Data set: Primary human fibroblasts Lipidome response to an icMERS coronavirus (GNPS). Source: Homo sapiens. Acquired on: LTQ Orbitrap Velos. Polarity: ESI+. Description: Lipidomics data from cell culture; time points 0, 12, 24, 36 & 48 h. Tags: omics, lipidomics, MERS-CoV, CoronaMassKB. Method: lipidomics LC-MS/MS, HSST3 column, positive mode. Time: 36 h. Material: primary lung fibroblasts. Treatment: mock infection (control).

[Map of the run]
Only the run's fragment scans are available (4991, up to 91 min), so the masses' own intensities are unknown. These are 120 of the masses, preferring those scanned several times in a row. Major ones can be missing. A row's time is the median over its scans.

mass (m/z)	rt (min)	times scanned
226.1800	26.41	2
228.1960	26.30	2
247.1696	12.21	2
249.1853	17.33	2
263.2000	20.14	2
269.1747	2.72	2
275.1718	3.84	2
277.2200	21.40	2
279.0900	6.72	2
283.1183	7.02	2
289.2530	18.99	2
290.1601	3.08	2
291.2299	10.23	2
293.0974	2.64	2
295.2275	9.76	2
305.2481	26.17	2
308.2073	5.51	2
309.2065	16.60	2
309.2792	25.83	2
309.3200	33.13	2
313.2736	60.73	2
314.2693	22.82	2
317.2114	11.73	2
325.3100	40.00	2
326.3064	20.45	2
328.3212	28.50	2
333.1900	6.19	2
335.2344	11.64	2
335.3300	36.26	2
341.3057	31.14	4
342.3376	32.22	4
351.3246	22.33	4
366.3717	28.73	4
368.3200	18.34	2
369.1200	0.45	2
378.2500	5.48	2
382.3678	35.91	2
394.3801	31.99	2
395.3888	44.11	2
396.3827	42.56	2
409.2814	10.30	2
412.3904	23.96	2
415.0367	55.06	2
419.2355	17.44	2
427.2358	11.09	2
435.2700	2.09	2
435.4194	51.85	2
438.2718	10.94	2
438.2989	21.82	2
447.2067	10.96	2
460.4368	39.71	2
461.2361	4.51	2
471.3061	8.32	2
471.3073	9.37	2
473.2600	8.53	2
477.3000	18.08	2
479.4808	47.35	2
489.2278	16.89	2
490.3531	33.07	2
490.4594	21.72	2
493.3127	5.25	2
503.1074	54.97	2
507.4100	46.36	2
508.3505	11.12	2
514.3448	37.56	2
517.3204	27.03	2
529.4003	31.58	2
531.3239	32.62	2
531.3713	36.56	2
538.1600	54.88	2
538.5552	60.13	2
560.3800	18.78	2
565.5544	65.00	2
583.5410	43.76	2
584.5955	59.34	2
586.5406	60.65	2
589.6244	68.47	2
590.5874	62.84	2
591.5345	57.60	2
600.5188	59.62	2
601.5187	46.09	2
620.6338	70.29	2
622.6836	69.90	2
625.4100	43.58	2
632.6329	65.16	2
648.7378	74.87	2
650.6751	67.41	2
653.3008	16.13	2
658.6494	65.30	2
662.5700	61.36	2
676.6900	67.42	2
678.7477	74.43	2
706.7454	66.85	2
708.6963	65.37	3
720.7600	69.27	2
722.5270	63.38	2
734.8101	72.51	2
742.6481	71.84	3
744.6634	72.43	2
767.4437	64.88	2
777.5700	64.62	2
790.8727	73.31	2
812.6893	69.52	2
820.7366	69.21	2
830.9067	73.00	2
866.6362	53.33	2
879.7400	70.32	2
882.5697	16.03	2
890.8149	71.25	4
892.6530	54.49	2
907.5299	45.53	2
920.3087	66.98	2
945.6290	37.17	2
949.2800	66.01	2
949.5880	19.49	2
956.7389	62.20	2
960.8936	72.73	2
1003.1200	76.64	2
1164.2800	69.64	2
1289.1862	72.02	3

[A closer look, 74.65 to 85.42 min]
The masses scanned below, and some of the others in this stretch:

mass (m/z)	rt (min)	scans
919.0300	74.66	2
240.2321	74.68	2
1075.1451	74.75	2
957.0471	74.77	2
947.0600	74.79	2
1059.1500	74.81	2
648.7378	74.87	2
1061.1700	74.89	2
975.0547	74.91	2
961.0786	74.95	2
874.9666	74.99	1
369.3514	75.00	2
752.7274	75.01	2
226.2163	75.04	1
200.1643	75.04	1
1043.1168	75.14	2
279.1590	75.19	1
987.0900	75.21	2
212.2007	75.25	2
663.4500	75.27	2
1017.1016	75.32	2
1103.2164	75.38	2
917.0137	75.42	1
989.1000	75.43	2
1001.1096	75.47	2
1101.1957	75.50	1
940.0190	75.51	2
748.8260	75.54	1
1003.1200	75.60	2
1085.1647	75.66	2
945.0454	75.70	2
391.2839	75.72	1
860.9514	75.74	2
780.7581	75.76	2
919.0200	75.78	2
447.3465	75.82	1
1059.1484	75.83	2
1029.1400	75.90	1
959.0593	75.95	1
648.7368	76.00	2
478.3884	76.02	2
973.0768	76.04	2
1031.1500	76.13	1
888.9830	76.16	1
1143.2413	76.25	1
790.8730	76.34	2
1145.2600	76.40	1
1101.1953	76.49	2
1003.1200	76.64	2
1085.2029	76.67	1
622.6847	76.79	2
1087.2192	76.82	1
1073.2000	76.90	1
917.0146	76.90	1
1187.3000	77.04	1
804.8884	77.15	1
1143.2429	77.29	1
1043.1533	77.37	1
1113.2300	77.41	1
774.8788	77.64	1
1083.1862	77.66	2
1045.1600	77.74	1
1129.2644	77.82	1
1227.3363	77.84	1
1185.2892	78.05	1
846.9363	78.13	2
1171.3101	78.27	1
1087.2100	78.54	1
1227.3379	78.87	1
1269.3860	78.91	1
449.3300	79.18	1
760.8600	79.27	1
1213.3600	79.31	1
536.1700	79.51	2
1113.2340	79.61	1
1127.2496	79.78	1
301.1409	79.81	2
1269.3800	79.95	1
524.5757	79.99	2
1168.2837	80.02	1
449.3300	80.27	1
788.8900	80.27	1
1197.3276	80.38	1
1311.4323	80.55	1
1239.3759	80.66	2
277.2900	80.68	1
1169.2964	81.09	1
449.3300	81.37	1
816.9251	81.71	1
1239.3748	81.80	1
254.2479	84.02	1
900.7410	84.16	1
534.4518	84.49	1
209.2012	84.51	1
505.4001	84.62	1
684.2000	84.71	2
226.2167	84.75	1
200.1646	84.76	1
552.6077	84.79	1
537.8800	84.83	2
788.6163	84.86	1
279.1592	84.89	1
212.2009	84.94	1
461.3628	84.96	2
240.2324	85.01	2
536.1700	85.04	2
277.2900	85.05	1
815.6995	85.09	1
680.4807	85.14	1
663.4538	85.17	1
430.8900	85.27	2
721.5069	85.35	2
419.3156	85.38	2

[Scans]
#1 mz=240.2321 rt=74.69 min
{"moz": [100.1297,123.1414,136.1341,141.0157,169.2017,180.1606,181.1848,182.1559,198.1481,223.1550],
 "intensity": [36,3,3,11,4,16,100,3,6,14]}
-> Best ion formula, uncertain: C15H30NO+. A better scan would help confirm this. Some main peaks are unassigned, so the spectrum may be mixed.

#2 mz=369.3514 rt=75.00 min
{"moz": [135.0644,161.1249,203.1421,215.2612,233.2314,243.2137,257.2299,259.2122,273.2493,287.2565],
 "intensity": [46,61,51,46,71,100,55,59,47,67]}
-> The ion is C27H45+. A better scan would help confirm this. Some main peaks are unassigned, so the spectrum may be mixed.

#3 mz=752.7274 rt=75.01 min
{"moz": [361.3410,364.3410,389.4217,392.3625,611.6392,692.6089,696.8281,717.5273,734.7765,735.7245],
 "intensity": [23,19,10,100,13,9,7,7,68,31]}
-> Best ion formula, uncertain: C51H94NO2+. (p = 0.73).
Peaks: 611.6392 C43H81N+•; 735.7245 C51H93NO+•

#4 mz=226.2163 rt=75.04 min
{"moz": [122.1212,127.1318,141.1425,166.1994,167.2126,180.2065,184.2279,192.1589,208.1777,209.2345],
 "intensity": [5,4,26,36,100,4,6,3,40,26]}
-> Best ion formula, uncertain: C14H28NO+. A better scan would help confirm this. Some main peaks are unassigned, so the spectrum may be mixed.

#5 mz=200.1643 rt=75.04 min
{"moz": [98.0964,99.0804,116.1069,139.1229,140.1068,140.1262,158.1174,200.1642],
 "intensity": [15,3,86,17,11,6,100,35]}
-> Ion C11H22NO2+, likely [M+H]+ of C11H21NO2; structure open. (p = 0.74).
Peaks: 98.0964 C6H12N+; 116.1069 C6H14NO+ (C5H8O lost); 140.1068 C8H14NO+ (C3H8O lost); 158.1174 C8H16NO2+ (C3H6 lost); 200.1642 C11H22NO2+ (precursor)

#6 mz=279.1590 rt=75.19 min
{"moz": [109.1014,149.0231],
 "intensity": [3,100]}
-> [M+H]+ of C16H22O4; a weak lead is Dibutyl phthalate, CCCCOC(=O)c1ccccc1C(=O)OCCCC or something close to it. (p = 0.52). Likely class: Benzene and substituted derivatives.
Peaks: 149.0231 C8H5O3+

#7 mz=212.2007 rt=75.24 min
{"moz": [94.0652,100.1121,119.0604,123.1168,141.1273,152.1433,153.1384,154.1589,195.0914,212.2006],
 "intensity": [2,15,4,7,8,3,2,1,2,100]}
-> Ion C13H26NO+, likely [M+H]+ of C13H25NO; structure open. (p = 0.75).
Peaks: 94.0652 C6H8N+; 100.1121 C6H14N+; 123.1168 C9H15+ (C4H11NO lost); 141.1273 C9H17O+ (C4H9N lost); 152.1433 C10H18N+ (C3H8O lost); 154.1589 C10H20N+ (C3H6O lost); 212.2006 C13H26NO+ (precursor)

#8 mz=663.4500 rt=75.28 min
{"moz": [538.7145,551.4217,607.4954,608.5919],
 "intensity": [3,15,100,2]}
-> Best ion formula, uncertain: C42H64O4P+. A better scan would help confirm this. Some main peaks are unassigned, so the spectrum may be mixed.

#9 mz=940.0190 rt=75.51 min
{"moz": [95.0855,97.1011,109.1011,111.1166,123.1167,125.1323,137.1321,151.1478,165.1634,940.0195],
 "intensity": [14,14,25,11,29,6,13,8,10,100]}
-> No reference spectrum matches. No formula scored well. Fragments with one fitting formula: 165.1634 C12H21+, 151.1478 C11H19+, 137.1321 C10H17+, 125.1323 C9H17+, 123.1167 C9H15+, 111.1166 C8H15+, 109.1011 C8H13+, 97.1011 C7H13+, 95.0855 C7H11+.

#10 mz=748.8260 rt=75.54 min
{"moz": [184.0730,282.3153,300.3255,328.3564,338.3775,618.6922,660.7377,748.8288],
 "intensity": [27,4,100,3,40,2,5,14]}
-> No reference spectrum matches. Tentative formulas, best first: C51H106NO+, score 0.90. Under C51H106NO+: assigned product ions: 660.7377 C46H94N+, 338.3775 C23H48N+, 300.3255 C19H42NO+, 282.3153 C19H40N+.

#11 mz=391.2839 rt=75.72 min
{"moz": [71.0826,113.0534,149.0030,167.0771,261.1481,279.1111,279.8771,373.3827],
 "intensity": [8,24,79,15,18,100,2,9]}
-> The ion is C24H39O4+. A better scan would help confirm this. Some main peaks are unassigned, so the spectrum may be mixed.

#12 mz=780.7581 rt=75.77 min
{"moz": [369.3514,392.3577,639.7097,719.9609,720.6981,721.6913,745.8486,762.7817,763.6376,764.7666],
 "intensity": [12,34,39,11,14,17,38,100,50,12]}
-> Best ion formula, uncertain: C53H98NO2+.

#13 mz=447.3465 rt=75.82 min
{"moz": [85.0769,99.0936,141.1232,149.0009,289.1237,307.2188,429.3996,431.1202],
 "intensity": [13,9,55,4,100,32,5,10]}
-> Best ion formula, uncertain: C28H47O4+. A better scan would help confirm this. Some main peaks are unassigned, so the spectrum may be mixed.

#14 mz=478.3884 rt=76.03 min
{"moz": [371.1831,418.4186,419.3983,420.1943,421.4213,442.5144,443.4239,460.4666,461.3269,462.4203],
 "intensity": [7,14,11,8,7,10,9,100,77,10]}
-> Best ion formula, uncertain: C29H52NO4+. A better scan would help confirm this. Some main peaks are unassigned, so the spectrum may be mixed.

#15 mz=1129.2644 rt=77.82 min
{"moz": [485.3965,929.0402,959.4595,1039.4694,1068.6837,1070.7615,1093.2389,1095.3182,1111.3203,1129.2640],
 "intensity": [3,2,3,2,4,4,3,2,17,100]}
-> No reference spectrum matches. No formula scored well. Precursor loses 2 H2O to 1093.2389.

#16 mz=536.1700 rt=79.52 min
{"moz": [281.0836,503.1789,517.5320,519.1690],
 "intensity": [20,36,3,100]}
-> Reads as siloxane background ion. A better scan would help confirm this. (p = 0.93)

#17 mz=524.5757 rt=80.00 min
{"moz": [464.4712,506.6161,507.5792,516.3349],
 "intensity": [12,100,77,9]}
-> Best ion formula, uncertain: C35H74NO+.

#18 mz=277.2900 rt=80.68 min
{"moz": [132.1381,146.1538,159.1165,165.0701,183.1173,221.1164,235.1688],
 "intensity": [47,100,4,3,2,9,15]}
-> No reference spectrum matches. No formula scored well.

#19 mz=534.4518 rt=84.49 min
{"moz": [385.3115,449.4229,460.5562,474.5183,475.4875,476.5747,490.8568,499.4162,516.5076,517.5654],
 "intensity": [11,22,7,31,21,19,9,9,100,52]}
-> Best ion formula, uncertain: C33H60NO4+. A better scan would help confirm this.

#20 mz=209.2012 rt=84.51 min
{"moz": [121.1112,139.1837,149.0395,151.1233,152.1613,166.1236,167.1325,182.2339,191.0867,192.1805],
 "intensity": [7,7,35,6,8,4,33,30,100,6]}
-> The ion is C13H25N2+. A better scan would help confirm this. Some main peaks are unassigned, so the spectrum may be mixed.

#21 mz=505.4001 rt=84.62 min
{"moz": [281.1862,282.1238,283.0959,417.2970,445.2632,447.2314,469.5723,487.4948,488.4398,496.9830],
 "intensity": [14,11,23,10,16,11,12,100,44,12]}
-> Best ion formula, uncertain: C30H53N2O4+. A better scan would help confirm this.

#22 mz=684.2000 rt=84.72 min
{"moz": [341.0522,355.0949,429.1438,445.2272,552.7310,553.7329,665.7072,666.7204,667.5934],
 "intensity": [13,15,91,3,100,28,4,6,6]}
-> Reads as siloxane background ion. A better scan would help confirm this. (p = 0.93)

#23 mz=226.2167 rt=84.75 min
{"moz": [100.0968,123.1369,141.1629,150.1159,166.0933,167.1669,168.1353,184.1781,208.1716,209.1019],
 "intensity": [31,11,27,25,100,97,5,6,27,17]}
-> Best ion formula, uncertain: C14H28NO+. A better scan would help confirm this. Some main peaks are unassigned, so the spectrum may be mixed.

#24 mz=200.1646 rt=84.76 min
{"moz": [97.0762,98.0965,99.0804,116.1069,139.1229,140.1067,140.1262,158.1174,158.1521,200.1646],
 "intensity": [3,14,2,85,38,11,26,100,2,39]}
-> Ion C11H22NO2+, likely [M+H]+ of C11H21NO2; structure open. (p = 0.74).
Peaks: 98.0965 C6H12N+; 116.1069 C6H14NO+ (C5H8O lost); 140.1067 C8H14NO+ (C3H8O lost); 158.1174 C8H16NO2+ (C3H6 lost); 200.1646 C11H22NO2+ (precursor)

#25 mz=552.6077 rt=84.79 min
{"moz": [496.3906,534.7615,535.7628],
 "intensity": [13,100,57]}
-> Best ion formula, uncertain: C37H78NO+.

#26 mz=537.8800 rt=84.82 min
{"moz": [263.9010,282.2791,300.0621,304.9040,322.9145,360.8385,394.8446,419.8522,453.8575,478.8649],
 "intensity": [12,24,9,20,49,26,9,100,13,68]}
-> Reads as inorganic or metal-containing ion. (p = 0.80)

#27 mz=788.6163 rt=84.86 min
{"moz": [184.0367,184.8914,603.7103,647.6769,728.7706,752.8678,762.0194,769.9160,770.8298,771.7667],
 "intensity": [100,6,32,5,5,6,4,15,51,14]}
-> Tentatively the lipid PC 36:1 (C44H86NO8P, [M+H]+).

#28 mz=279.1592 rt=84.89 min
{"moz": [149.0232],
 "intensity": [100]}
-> [M+H]+ of C16H22O4; a weak lead is Dibutyl phthalate, CCCCOC(=O)c1ccccc1C(=O)OCCCC or something close to it. (p = 0.52). Likely class: Benzene and substituted derivatives.
Peaks: 149.0232 C8H5O3+

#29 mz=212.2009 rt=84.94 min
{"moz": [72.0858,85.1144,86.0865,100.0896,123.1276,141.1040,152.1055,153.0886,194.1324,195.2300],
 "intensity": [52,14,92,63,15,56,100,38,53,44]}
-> Best ion formula, uncertain: C13H26NO+. Some main peaks are unassigned, so the spectrum may be mixed.

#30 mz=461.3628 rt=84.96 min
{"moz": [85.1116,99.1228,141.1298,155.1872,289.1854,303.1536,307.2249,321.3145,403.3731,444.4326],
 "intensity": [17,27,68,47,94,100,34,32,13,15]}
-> Best ion formula, uncertain: C29H49O4+. A better scan would help confirm this. Some main peaks are unassigned, so the spectrum may be mixed.

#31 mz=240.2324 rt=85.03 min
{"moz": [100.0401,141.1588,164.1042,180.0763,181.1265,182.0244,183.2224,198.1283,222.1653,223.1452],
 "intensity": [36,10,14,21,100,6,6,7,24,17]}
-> Best ion formula, uncertain: C15H30NO+. A better scan would help confirm this. Some main peaks are unassigned, so the spectrum may be mixed.

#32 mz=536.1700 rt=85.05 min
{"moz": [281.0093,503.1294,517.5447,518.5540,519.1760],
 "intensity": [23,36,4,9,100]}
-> Reads as siloxane background ion. A better scan would help confirm this. (p = 0.93)

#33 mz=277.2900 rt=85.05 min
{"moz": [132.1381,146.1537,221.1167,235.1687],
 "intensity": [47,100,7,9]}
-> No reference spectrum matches. No formula scored well.

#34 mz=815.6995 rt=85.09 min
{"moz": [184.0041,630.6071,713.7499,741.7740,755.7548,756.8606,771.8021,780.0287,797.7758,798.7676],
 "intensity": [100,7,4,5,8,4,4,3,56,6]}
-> Best ion formula, uncertain: C47H96N2O6P+.

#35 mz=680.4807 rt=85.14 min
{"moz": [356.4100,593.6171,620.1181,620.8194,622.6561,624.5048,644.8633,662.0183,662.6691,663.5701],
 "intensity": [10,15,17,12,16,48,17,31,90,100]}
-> Best ion formula, uncertain: C42H67NO4P+. Another ion of the same compound would help confirm this.

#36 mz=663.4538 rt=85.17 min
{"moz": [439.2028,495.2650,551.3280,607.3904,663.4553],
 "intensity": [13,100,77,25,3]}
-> [M+H]+ of C42H63O4P; probably Tris(2,4-di-tert-butylphenyl)phosphate, CC(C)(C)c1ccc(OP(=O)(Oc2ccc(C(C)(C)C)cc2C(C)(C)C)Oc2ccc(C(C)(C)C)cc2C(C)(C)C)c(C(C)(C)C)c1 or a near isomer. (p = 0.75). Likely class: Organic phosphoric acids and derivatives.
Peaks: 439.2028 C26H32O4P+; 495.2650 C30H40O4P+; 551.3280 C34H48O4P+; 607.3904 C38H56O4P+ (C4H8 lost); 663.4553 C42H64O4P+ (precursor)
Chance of each structure for C42H63O4P [M+H]+: 0.49 Tris(2,4-di-tert-butylphenyl)phosphate, CC(C)(C)c1ccc(OP(=O)(Oc2ccc(C(C)(C)C)cc2C(C)(C)C)Oc2ccc(C(C)(C)C)cc2C(C)(C)C)c(C(C)(C)C)c1; 0.04 tris(3,5-ditert-butylphenyl) phosphate, CC(C)(C)c1cc(OP(=O)(Oc2cc(C(C)(C)C)cc(C(C)(C)C)c2)Oc2cc(C(C)(C)C)cc(C(C)(C)C)c2)cc(C(C)(C)C)c1; 0.47 something else

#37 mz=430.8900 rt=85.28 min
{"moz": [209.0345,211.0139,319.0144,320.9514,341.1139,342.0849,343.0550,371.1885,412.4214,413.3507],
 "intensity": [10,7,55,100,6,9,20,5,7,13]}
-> Reads as inorganic or metal-containing ion. A better scan would help confirm this. (p = 0.76)

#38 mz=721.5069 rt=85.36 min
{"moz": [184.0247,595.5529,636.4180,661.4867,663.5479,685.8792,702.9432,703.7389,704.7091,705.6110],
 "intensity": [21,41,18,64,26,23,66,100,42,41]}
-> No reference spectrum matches. No formula scored well. Precursor loses C2H4O2 to 661.4867.

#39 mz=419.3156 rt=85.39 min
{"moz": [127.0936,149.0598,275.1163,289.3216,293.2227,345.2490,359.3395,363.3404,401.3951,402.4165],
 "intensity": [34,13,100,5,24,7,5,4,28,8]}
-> Best ion formula, uncertain: C26H43O4+. A better scan would help confirm this. Some main peaks are unassigned, so the spectrum may be mixed.

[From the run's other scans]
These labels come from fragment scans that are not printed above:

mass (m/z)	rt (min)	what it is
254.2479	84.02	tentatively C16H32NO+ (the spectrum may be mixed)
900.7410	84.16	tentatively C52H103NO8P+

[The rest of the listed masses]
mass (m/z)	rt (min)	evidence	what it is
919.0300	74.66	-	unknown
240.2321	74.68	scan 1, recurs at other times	tentatively C15H30NO+ (the spectrum may be mixed) (perhaps background, or a peak's tail)
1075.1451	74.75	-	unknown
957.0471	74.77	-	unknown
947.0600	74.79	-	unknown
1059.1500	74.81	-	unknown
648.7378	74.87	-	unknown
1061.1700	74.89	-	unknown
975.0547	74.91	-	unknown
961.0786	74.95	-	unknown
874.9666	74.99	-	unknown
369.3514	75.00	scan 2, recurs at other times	probably C27H45+ (the spectrum may be mixed) (perhaps background, or a peak's tail)
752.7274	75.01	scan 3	tentatively C51H94NO2+
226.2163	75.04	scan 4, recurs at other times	tentatively C14H28NO+ (the spectrum may be mixed) (perhaps background, or a peak's tail)
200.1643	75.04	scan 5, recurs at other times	probably C11H21NO2 [M+H]+ (perhaps background, or a peak's tail)
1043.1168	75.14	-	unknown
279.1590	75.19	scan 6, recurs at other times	tentatively Dibutyl phthalate or an isomer, C16H22O4 [M+H]+, usually a lab contaminant (perhaps background, or a peak's tail)
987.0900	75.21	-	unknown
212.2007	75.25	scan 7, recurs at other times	probably C13H25NO [M+H]+ (perhaps background, or a peak's tail)
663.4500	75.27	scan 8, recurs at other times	tentatively C42H64O4P+ (the spectrum may be mixed) (perhaps background, or a peak's tail)
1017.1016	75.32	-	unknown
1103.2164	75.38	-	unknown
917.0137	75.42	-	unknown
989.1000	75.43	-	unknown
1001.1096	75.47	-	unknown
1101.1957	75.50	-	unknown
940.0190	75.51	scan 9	unknown
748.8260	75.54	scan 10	unknown
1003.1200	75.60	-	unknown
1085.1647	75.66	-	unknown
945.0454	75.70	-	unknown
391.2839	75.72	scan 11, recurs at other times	probably C24H39O4+ (the spectrum may be mixed) (perhaps background, or a peak's tail)
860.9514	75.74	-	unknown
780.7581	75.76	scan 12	tentatively C53H98NO2+
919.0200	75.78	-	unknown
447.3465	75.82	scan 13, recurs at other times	tentatively C28H47O4+ (the spectrum may be mixed) (perhaps background, or a peak's tail)
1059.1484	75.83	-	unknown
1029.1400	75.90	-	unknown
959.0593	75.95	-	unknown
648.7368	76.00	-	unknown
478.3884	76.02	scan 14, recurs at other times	tentatively C29H52NO4+ (the spectrum may be mixed) (perhaps background, or a peak's tail)
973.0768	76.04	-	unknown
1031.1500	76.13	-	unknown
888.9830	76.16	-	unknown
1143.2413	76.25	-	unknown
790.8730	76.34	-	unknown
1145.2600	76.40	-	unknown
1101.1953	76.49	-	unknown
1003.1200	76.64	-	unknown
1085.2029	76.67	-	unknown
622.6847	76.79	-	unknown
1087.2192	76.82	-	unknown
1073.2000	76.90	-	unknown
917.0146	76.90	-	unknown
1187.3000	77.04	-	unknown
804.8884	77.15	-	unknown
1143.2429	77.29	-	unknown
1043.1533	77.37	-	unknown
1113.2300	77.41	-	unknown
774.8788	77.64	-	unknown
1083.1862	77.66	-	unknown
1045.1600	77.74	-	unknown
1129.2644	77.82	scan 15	unknown
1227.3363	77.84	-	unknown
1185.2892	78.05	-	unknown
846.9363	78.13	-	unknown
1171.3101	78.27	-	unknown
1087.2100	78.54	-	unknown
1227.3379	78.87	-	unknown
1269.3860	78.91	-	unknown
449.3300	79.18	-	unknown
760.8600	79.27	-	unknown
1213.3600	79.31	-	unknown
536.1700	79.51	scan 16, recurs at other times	probably a siloxane background ion (perhaps background, or a peak's tail)
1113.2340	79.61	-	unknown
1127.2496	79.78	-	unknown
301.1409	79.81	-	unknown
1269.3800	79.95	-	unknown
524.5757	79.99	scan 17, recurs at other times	tentatively C35H74NO+ (perhaps background, or a peak's tail)
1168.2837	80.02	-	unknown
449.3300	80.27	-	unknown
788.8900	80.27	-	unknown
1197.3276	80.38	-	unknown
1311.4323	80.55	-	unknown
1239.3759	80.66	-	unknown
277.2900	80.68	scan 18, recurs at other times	unknown (perhaps background, or a peak's tail)
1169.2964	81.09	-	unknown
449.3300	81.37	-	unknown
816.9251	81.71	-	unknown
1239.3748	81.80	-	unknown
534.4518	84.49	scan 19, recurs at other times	tentatively C33H60NO4+ (perhaps background, or a peak's tail)
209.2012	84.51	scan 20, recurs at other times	probably C13H25N2+ (the spectrum may be mixed) (perhaps background, or a peak's tail)
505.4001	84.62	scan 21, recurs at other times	tentatively C30H53N2O4+ (perhaps background, or a peak's tail)
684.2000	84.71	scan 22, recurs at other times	probably a siloxane background ion (perhaps background, or a peak's tail)
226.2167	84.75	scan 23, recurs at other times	tentatively C14H28NO+ (the spectrum may be mixed) (perhaps background, or a peak's tail)
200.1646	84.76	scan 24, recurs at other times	probably C11H21NO2 [M+H]+ (perhaps background, or a peak's tail)
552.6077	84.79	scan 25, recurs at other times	tentatively C37H78NO+ (perhaps background, or a peak's tail)
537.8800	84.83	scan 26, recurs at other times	probably an inorganic or metal-containing ion (perhaps background, or a peak's tail)
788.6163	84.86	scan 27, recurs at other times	tentatively PC 36:1, C44H86NO8P [M+H]+ (perhaps background, or a peak's tail)
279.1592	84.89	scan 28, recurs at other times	tentatively Dibutyl phthalate or an isomer, C16H22O4 [M+H]+, usually a lab contaminant (perhaps background, or a peak's tail)
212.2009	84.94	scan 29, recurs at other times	tentatively C13H26NO+ (the spectrum may be mixed) (perhaps background, or a peak's tail)
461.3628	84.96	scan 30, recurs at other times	tentatively C29H49O4+ (the spectrum may be mixed) (perhaps background, or a peak's tail)
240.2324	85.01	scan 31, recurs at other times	tentatively C15H30NO+ (the spectrum may be mixed) (perhaps background, or a peak's tail)
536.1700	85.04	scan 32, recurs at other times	probably a siloxane background ion (perhaps background, or a peak's tail)
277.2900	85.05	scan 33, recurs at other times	unknown (perhaps background, or a peak's tail)
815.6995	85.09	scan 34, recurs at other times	tentatively C47H96N2O6P+ (perhaps background, or a peak's tail)
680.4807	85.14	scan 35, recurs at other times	tentatively C42H67NO4P+ (perhaps background, or a peak's tail)
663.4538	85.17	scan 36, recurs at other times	likely Tris(2,4-di-tert-butylphenyl)phosphate or an isomer, C42H63O4P [M+H]+, usually a lab contaminant (perhaps background, or a peak's tail)
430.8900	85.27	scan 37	probably an inorganic or metal-containing ion
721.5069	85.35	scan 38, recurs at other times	unknown (perhaps background, or a peak's tail)
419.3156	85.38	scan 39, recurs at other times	tentatively C26H43O4+ (the spectrum may be mixed) (perhaps background, or a peak's tail)